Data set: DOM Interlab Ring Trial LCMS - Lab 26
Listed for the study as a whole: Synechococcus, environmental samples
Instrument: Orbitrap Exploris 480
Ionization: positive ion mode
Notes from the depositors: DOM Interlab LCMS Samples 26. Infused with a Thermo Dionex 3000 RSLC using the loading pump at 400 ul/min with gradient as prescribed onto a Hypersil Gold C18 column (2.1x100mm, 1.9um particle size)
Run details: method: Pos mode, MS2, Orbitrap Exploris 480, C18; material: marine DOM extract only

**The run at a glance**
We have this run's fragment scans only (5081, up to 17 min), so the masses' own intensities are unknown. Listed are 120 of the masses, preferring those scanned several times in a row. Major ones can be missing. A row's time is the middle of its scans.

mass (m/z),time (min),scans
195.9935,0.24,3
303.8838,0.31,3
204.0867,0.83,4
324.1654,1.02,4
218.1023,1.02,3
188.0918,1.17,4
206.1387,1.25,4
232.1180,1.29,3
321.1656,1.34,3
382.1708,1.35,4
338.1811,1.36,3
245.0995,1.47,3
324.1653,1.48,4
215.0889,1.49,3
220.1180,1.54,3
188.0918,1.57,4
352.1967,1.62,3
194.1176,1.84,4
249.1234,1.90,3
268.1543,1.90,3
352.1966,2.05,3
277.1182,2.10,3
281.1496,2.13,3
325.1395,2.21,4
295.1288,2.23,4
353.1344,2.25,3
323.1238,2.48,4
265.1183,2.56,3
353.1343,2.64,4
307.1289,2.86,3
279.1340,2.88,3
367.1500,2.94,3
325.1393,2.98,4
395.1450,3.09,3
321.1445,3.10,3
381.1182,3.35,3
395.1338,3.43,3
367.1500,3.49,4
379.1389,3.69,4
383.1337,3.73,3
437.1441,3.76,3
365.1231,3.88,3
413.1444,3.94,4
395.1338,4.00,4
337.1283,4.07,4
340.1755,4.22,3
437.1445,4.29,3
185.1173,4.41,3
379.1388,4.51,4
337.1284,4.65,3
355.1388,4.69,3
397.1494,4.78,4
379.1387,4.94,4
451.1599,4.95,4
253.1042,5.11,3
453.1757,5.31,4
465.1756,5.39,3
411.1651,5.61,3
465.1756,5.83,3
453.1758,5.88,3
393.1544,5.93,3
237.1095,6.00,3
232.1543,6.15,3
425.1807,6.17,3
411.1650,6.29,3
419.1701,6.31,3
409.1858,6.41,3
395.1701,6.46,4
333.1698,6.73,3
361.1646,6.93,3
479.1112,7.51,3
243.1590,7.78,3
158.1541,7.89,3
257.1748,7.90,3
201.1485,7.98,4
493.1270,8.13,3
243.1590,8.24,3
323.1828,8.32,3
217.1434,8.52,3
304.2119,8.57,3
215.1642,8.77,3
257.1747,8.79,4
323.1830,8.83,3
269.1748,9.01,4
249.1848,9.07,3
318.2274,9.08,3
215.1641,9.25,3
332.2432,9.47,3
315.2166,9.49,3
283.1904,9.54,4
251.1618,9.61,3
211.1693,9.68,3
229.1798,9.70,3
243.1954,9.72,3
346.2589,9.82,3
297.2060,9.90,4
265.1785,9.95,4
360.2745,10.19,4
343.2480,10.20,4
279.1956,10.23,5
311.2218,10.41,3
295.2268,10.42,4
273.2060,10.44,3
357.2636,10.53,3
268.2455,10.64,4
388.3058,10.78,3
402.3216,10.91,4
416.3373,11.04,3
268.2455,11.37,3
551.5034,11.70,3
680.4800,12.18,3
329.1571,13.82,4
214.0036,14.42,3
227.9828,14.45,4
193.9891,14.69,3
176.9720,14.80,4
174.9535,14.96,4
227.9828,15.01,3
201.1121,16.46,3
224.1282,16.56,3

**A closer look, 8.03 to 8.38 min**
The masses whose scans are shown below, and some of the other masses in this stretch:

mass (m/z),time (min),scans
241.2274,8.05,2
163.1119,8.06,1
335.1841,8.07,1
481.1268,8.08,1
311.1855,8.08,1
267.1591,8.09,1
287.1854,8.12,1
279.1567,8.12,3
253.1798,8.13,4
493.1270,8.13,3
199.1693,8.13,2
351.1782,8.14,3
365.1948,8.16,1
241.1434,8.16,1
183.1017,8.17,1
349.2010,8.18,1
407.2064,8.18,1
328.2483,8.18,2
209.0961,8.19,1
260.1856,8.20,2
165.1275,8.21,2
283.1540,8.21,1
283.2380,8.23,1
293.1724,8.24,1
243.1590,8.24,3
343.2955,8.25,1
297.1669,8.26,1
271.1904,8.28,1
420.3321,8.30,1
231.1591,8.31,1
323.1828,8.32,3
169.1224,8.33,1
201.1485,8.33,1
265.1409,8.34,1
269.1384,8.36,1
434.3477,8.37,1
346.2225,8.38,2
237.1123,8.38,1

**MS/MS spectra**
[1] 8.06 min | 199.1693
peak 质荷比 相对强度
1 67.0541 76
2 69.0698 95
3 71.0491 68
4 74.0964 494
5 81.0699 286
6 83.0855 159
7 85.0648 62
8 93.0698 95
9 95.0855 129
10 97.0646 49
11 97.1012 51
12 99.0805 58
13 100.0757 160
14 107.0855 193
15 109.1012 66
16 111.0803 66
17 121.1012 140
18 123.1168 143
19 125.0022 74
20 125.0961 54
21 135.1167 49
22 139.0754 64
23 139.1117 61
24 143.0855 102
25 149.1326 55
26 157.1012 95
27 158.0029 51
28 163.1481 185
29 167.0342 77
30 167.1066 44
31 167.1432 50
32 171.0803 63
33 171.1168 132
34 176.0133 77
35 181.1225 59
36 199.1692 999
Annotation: C12H23O2+; most likely C12H22O2 as [M+H]+. No structure assigned.
Peak assignments:
199.1692 = C12H23O2+ precursor
167.1432 = C11H19O+
163.1481 = C12H19+
149.1326 = C11H17+
139.1117 = C9H15O+
135.1167 = C10H15+
125.0961 = C8H13O+
123.1168 = C9H15+
121.1012 = C9H13+
111.0803 = C7H11O+
109.1012 = C8H13+
107.0855 = C8H11+
99.0805 = C6H11O+
97.1012 = C7H13+
97.0646 = C6H9O+
95.0855 = C7H11+
93.0698 = C7H9+
85.0648 = C5H9O+
83.0855 = C6H11+
81.0699 = C6H9+
71.0491 = C4H7O+
69.0698 = C5H9+
67.0541 = C5H7+

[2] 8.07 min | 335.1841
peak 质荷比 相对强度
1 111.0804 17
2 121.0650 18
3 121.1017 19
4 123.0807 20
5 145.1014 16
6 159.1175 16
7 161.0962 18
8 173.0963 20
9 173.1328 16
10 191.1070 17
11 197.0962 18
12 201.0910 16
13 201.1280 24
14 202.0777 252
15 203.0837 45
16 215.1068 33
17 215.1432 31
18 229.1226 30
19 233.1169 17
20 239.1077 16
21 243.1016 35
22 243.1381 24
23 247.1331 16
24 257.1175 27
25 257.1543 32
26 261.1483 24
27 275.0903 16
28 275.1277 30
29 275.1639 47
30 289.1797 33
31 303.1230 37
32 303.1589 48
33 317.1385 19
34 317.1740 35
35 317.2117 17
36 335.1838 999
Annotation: Neutral losses: H2O to 317.1740, CH4O to 303.1589, C2H4O2 to 275.1639. Small ions: 173.1328 C13H17+, 145.1014 C11H13+, 121.0650 C8H9O+, 111.0804 C7H11O+.

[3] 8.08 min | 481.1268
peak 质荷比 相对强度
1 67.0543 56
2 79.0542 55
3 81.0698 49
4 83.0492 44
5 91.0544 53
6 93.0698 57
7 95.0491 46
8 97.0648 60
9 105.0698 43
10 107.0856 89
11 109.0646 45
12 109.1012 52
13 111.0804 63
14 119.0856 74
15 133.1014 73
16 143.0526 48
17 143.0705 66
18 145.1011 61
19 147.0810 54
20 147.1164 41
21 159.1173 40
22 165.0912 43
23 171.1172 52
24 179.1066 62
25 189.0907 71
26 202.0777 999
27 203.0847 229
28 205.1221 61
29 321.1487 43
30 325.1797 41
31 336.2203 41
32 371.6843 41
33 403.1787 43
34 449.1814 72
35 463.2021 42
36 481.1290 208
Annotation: Small ions: 171.1172 C13H15+, 145.1011 C11H13+, 143.0705 C7H11O3+, 133.1014 C10H13+, 119.0856 C9H11+, 111.0804 C7H11O+, 109.1012 C8H13+, 107.0856 C8H11+, 97.0648 C6H9O+, 93.0698 C7H9+, 91.0544 C7H7+, 79.0542 C6H7+, 67.0543 C5H7+. Candidate ion formulas, none certain: C21H25N2O9S+, score 0.09.

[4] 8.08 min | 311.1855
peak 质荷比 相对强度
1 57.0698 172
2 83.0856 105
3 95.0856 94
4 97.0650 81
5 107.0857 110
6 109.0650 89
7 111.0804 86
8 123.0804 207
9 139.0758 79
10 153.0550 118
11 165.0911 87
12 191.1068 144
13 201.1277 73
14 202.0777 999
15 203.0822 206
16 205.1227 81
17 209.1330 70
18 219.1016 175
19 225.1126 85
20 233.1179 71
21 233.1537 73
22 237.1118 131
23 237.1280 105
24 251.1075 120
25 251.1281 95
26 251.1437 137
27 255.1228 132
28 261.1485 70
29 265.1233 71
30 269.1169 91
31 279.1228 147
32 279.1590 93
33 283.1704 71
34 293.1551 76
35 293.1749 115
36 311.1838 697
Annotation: Tentative composition C17H27O5+. Another ion of the same compound would help confirm this.

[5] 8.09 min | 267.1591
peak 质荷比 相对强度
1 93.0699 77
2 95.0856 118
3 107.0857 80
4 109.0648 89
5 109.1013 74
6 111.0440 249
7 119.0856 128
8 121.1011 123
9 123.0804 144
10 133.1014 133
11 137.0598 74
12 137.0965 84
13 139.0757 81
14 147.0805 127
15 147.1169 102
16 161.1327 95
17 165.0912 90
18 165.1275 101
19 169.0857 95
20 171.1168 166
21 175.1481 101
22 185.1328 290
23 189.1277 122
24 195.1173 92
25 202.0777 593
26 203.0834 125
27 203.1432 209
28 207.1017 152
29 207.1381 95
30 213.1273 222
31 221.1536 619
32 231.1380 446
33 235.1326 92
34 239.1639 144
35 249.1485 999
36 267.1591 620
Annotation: C15H23O4+; most likely C15H22O4 as [M+H]+. No structure assigned.
Peak assignments:
267.1591 = C15H23O4+ precursor
249.1485 = C15H21O3+
239.1639 = C14H23O3+
235.1326 = C14H19O3+
231.1380 = C15H19O2+
221.1536 = C14H21O2+
213.1273 = C15H17O+
207.1381 = C13H19O2+
207.1017 = C12H15O3+
203.1432 = C14H19O+
195.1173 = C15H15+
189.1277 = C13H17O+
185.1328 = C14H17+
175.1481 = C13H19+
171.1168 = C13H15+
169.0857 = C9H13O3+
165.1275 = C11H17O+
165.0912 = C10H13O2+
161.1327 = C12H17+
147.1169 = C11H15+
147.0805 = C10H11O+
139.0757 = C8H11O2+
137.0965 = C9H13O+
137.0598 = C8H9O2+
133.1014 = C10H13+
121.1011 = C9H13+
119.0856 = C9H11+
111.0440 = C6H7O2+
109.1013 = C8H13+
109.0648 = C7H9O+
107.0857 = C8H11+
95.0856 = C7H11+
93.0699 = C7H9+

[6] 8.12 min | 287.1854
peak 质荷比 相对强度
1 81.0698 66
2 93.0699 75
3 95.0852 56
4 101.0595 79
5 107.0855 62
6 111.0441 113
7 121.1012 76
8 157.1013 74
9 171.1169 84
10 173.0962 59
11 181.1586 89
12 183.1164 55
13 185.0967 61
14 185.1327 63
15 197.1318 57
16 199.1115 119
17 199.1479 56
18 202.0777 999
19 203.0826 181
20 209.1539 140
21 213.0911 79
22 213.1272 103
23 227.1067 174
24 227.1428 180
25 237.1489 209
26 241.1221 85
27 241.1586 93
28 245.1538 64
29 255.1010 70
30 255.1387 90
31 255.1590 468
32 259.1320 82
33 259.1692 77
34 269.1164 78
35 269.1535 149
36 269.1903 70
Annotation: Ion formula C15H27O5+; adduct and structure open. Another ion of the same compound would help confirm this.

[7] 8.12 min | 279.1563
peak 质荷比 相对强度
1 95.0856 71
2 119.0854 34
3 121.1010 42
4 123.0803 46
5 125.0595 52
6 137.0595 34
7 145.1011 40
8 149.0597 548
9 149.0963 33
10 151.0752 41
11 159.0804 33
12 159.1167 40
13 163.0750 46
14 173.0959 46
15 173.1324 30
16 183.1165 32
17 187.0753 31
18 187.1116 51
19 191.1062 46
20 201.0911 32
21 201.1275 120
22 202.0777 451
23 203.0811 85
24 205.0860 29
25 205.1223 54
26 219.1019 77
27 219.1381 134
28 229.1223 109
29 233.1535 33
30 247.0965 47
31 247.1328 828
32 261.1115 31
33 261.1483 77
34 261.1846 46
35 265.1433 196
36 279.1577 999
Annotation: Small ions: 125.0595 C7H9O2+, 121.1010 C9H13+, 95.0856 C7H11+.

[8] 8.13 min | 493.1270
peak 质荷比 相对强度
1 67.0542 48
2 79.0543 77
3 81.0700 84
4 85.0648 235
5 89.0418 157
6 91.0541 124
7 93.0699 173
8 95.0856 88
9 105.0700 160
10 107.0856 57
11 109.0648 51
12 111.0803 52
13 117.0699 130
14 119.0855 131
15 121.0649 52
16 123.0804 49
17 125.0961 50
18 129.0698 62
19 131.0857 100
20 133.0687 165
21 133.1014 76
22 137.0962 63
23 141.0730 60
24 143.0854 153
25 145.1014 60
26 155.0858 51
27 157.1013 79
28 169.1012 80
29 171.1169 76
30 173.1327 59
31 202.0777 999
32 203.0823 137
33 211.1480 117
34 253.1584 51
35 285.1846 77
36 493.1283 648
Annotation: Small ions: 173.1327 C13H17+, 171.1169 C13H15+, 169.1012 C13H13+, 157.1013 C12H13+, 155.0858 C12H11+, 145.1014 C11H13+, 143.0854 C11H11+, 137.0962 C9H13O+, 133.1014 C10H13+, 131.0857 C10H11+, 129.0698 C10H9+, 125.0961 C8H13O+, 121.0649 C8H9O+, 119.0855 C9H11+, 117.0699 C9H9+, 111.0803 C7H11O+, 109.0648 C7H9O+, 107.0856 C8H11+, 105.0700 C8H9+, 95.0856 C7H11+, 93.0699 C7H9+, 91.0541 C7H7+, 85.0648 C5H9O+, 81.0700 C6H9+, 79.0543 C6H7+. Candidate ion formulas, none certain: C22H25N2O9S+, score 0.14.

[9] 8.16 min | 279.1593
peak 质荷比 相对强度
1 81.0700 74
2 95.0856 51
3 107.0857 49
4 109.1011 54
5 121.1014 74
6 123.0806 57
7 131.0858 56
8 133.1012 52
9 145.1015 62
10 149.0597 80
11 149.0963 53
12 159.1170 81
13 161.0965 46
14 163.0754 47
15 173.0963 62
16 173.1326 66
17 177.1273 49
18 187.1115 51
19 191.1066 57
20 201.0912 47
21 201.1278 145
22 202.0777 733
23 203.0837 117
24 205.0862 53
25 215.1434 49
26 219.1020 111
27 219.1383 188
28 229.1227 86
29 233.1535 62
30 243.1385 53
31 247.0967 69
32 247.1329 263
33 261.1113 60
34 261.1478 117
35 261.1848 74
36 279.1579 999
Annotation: C16H23O4+; most likely C16H22O4 as [M+H]+. No structure assigned.
Peak assignments:
279.1579 = C16H23O4+ precursor
261.1478 = C16H21O3+
247.1329 = C15H19O3+
243.1385 = C16H19O2+
233.1535 = C15H21O2+
229.1227 = C15H17O2+
219.1383 = C14H19O2+
219.1020 = C13H15O3+
215.1434 = C15H19O+
205.0862 = C12H13O3+
201.1278 = C14H17O+
201.0912 = C13H13O2+
191.1066 = C12H15O2+
187.1115 = C13H15O+
177.1273 = C12H17O+
173.1326 = C13H17+
173.0963 = C12H13O+
163.0754 = C10H11O2+
161.0965 = C11H13O+
159.1170 = C12H15+
149.0963 = C10H13O+
149.0597 = C9H9O2+
145.1015 = C11H13+
133.1012 = C10H13+
131.0858 = C10H11+
121.1014 = C9H13+
109.1011 = C8H13+
107.0857 = C8H11+
95.0856 = C7H11+
81.0700 = C6H9+

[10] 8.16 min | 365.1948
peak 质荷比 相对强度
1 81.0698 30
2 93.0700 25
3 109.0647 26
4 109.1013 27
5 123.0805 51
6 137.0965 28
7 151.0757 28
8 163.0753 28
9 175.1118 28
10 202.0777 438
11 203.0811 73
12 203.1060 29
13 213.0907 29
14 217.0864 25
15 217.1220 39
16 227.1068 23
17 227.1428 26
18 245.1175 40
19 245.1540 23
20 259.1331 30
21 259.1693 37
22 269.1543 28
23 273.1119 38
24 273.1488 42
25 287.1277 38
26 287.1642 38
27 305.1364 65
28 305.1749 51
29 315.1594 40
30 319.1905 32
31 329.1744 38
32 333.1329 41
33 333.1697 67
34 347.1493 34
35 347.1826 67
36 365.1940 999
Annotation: Reads as metal adduct ion.

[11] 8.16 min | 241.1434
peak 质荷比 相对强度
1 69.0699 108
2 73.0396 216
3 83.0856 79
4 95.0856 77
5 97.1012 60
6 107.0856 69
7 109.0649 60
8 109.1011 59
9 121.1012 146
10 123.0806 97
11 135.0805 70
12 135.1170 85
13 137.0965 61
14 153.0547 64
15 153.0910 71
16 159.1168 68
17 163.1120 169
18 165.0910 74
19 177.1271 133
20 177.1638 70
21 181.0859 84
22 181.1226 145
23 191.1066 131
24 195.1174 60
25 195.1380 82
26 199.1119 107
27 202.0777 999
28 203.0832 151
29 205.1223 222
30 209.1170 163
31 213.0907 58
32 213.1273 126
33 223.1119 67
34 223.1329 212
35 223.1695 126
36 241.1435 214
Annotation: C13H21O4+; most likely C13H20O4 as [M+H]+. No structure assigned.

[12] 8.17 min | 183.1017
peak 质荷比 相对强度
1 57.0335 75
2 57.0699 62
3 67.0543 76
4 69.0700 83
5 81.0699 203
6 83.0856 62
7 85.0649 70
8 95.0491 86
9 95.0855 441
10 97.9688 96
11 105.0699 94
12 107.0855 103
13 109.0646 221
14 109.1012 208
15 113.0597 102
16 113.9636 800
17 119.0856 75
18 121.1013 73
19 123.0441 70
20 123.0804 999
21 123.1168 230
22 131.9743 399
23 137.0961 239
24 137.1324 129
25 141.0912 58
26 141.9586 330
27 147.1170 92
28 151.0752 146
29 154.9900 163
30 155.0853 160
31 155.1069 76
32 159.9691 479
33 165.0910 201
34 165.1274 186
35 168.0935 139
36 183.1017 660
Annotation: C10H15O3+; most likely C10H14O3 as [M+H]+. No structure assigned. This scan alone may not settle the call.
Peak assignments:
183.1017 = C10H15O3+ precursor
165.0910 = C10H13O2+
155.1069 = C9H15O2+
151.0752 = C9H11O2+
141.0912 = C8H13O2+
137.0961 = C9H13O+
123.0441 = C7H7O2+
121.1013 = C9H13+
119.0856 = C9H11+
113.0597 = C6H9O2+
109.1012 = C8H13+
109.0646 = C7H9O+
107.0855 = C8H11+
105.0699 = C8H9+
95.0855 = C7H11+
95.0491 = C6H7O+
85.0649 = C5H9O+
83.0856 = C6H11+
81.0699 = C6H9+
69.0700 = C5H9+
67.0543 = C5H7+
57.0699 = C4H9+
57.0335 = C3H5O+

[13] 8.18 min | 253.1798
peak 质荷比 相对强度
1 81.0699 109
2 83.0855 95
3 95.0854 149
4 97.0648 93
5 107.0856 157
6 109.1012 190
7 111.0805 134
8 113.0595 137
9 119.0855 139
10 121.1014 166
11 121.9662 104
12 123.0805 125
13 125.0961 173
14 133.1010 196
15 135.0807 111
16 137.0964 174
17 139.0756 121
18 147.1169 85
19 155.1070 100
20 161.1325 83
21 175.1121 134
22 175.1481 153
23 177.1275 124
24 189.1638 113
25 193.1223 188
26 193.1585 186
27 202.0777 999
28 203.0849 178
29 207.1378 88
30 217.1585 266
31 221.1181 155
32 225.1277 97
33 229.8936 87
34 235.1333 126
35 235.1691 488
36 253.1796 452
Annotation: C15H25O3+; most likely C15H24O3 as [M+H]+. No structure assigned.
Peak assignments:
253.1796 = C15H25O3+ precursor
235.1691 = C15H23O2+
217.1585 = C15H21O+
207.1378 = C13H19O2+
193.1585 = C13H21O+
193.1223 = C12H17O2+
189.1638 = C14H21+
177.1275 = C12H17O+
175.1481 = C13H19+
175.1121 = C12H15O+
161.1325 = C12H17+
155.1070 = C9H15O2+
147.1169 = C11H15+
139.0756 = C8H11O2+
137.0964 = C9H13O+
135.0807 = C9H11O+
133.1010 = C10H13+
125.0961 = C8H13O+
121.1014 = C9H13+
119.0855 = C9H11+
113.0595 = C6H9O2+
111.0805 = C7H11O+
109.1012 = C8H13+
107.0856 = C8H11+
97.0648 = C6H9O+
95.0854 = C7H11+
83.0855 = C6H11+
81.0699 = C6H9+

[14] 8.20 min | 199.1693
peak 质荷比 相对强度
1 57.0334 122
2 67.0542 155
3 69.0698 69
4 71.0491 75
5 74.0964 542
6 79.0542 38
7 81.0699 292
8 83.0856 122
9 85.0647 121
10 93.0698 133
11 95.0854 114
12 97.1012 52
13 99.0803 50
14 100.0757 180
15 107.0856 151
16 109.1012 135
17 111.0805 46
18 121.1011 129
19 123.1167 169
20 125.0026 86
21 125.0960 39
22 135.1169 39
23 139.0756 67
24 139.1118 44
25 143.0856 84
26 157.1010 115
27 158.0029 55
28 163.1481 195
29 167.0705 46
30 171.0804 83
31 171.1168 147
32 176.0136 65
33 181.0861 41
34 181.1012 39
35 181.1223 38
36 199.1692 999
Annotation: Ion formula C12H23O2+; adduct and structure open.
Peak assignments:
199.1692 = C12H23O2+ precursor
163.1481 = C12H19+
139.1118 = C9H15O+
135.1169 = C10H15+
125.0960 = C8H13O+
123.1167 = C9H15+
121.1011 = C9H13+
111.0805 = C7H11O+
109.1012 = C8H13+
107.0856 = C8H11+
99.0803 = C6H11O+
97.1012 = C7H13+
95.0854 = C7H11+
93.0698 = C7H9+
85.0647 = C5H9O+
83.0856 = C6H11+
81.0699 = C6H9+
79.0542 = C6H7+
71.0491 = C4H7O+
69.0698 = C5H9+
67.0542 = C5H7+
57.0334 = C3H5O+

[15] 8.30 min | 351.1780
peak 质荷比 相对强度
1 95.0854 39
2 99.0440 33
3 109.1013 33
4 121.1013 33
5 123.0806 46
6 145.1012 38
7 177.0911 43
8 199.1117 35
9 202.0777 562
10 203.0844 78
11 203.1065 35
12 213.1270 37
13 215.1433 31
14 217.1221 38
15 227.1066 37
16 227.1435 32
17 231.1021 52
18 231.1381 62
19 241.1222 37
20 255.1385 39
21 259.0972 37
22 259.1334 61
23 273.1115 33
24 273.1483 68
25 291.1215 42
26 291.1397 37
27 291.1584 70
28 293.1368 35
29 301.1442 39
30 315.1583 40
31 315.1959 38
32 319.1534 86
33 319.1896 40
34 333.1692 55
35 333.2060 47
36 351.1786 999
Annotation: Tentative composition C17H28NaO6+. Another ion of the same compound would help confirm this.

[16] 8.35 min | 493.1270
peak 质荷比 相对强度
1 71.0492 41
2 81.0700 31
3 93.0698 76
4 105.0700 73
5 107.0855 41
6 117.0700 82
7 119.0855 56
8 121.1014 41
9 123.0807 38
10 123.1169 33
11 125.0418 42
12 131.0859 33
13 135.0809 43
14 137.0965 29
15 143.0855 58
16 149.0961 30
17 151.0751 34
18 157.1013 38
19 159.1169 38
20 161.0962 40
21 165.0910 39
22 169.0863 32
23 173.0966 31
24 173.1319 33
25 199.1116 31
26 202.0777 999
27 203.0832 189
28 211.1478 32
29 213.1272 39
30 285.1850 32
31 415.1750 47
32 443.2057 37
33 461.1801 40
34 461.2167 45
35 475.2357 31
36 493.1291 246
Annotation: Small ions: 143.0855 C11H11+, 119.0855 C9H11+, 117.0700 C9H9+, 105.0700 C8H9+, 93.0698 C7H9+.

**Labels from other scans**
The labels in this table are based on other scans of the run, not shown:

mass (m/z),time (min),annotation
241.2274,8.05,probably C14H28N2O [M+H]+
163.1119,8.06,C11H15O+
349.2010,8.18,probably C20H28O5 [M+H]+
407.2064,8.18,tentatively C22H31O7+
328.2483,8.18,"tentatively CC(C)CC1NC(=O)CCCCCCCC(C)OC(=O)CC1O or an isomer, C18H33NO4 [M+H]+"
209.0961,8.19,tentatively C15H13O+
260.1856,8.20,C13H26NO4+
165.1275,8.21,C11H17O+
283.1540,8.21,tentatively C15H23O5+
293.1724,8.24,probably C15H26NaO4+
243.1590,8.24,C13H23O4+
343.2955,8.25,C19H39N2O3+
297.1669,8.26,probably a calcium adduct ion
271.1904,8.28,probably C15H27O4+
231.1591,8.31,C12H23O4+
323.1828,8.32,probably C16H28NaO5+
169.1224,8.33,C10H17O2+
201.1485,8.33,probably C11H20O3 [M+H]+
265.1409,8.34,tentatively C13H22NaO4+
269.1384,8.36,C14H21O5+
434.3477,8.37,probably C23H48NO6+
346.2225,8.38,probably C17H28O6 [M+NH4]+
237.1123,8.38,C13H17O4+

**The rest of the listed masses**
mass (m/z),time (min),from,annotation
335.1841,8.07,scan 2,unknown
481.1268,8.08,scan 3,unknown
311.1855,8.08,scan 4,tentatively C17H27O5+
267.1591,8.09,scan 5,probably C15H22O4 [M+H]+
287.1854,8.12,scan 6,probably C15H27O5+
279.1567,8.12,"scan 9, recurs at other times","probably C16H22O4 [M+H]+ (perhaps background, or a peak's tail)"
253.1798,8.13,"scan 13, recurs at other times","probably C15H24O3 [M+H]+ (perhaps background, or a peak's tail)"
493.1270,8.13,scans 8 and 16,unknown
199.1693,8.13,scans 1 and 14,probably C12H22O2 [M+H]+
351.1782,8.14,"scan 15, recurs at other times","tentatively C17H28NaO6+ (perhaps background, or a peak's tail)"
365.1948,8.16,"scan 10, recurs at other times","probably a metal adduct ion (perhaps background, or a peak's tail)"
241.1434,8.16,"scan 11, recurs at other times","probably C13H20O4 [M+H]+ (perhaps background, or a peak's tail)"
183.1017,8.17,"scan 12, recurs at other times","probably C10H14O3 [M+H]+ (perhaps background, or a peak's tail)"
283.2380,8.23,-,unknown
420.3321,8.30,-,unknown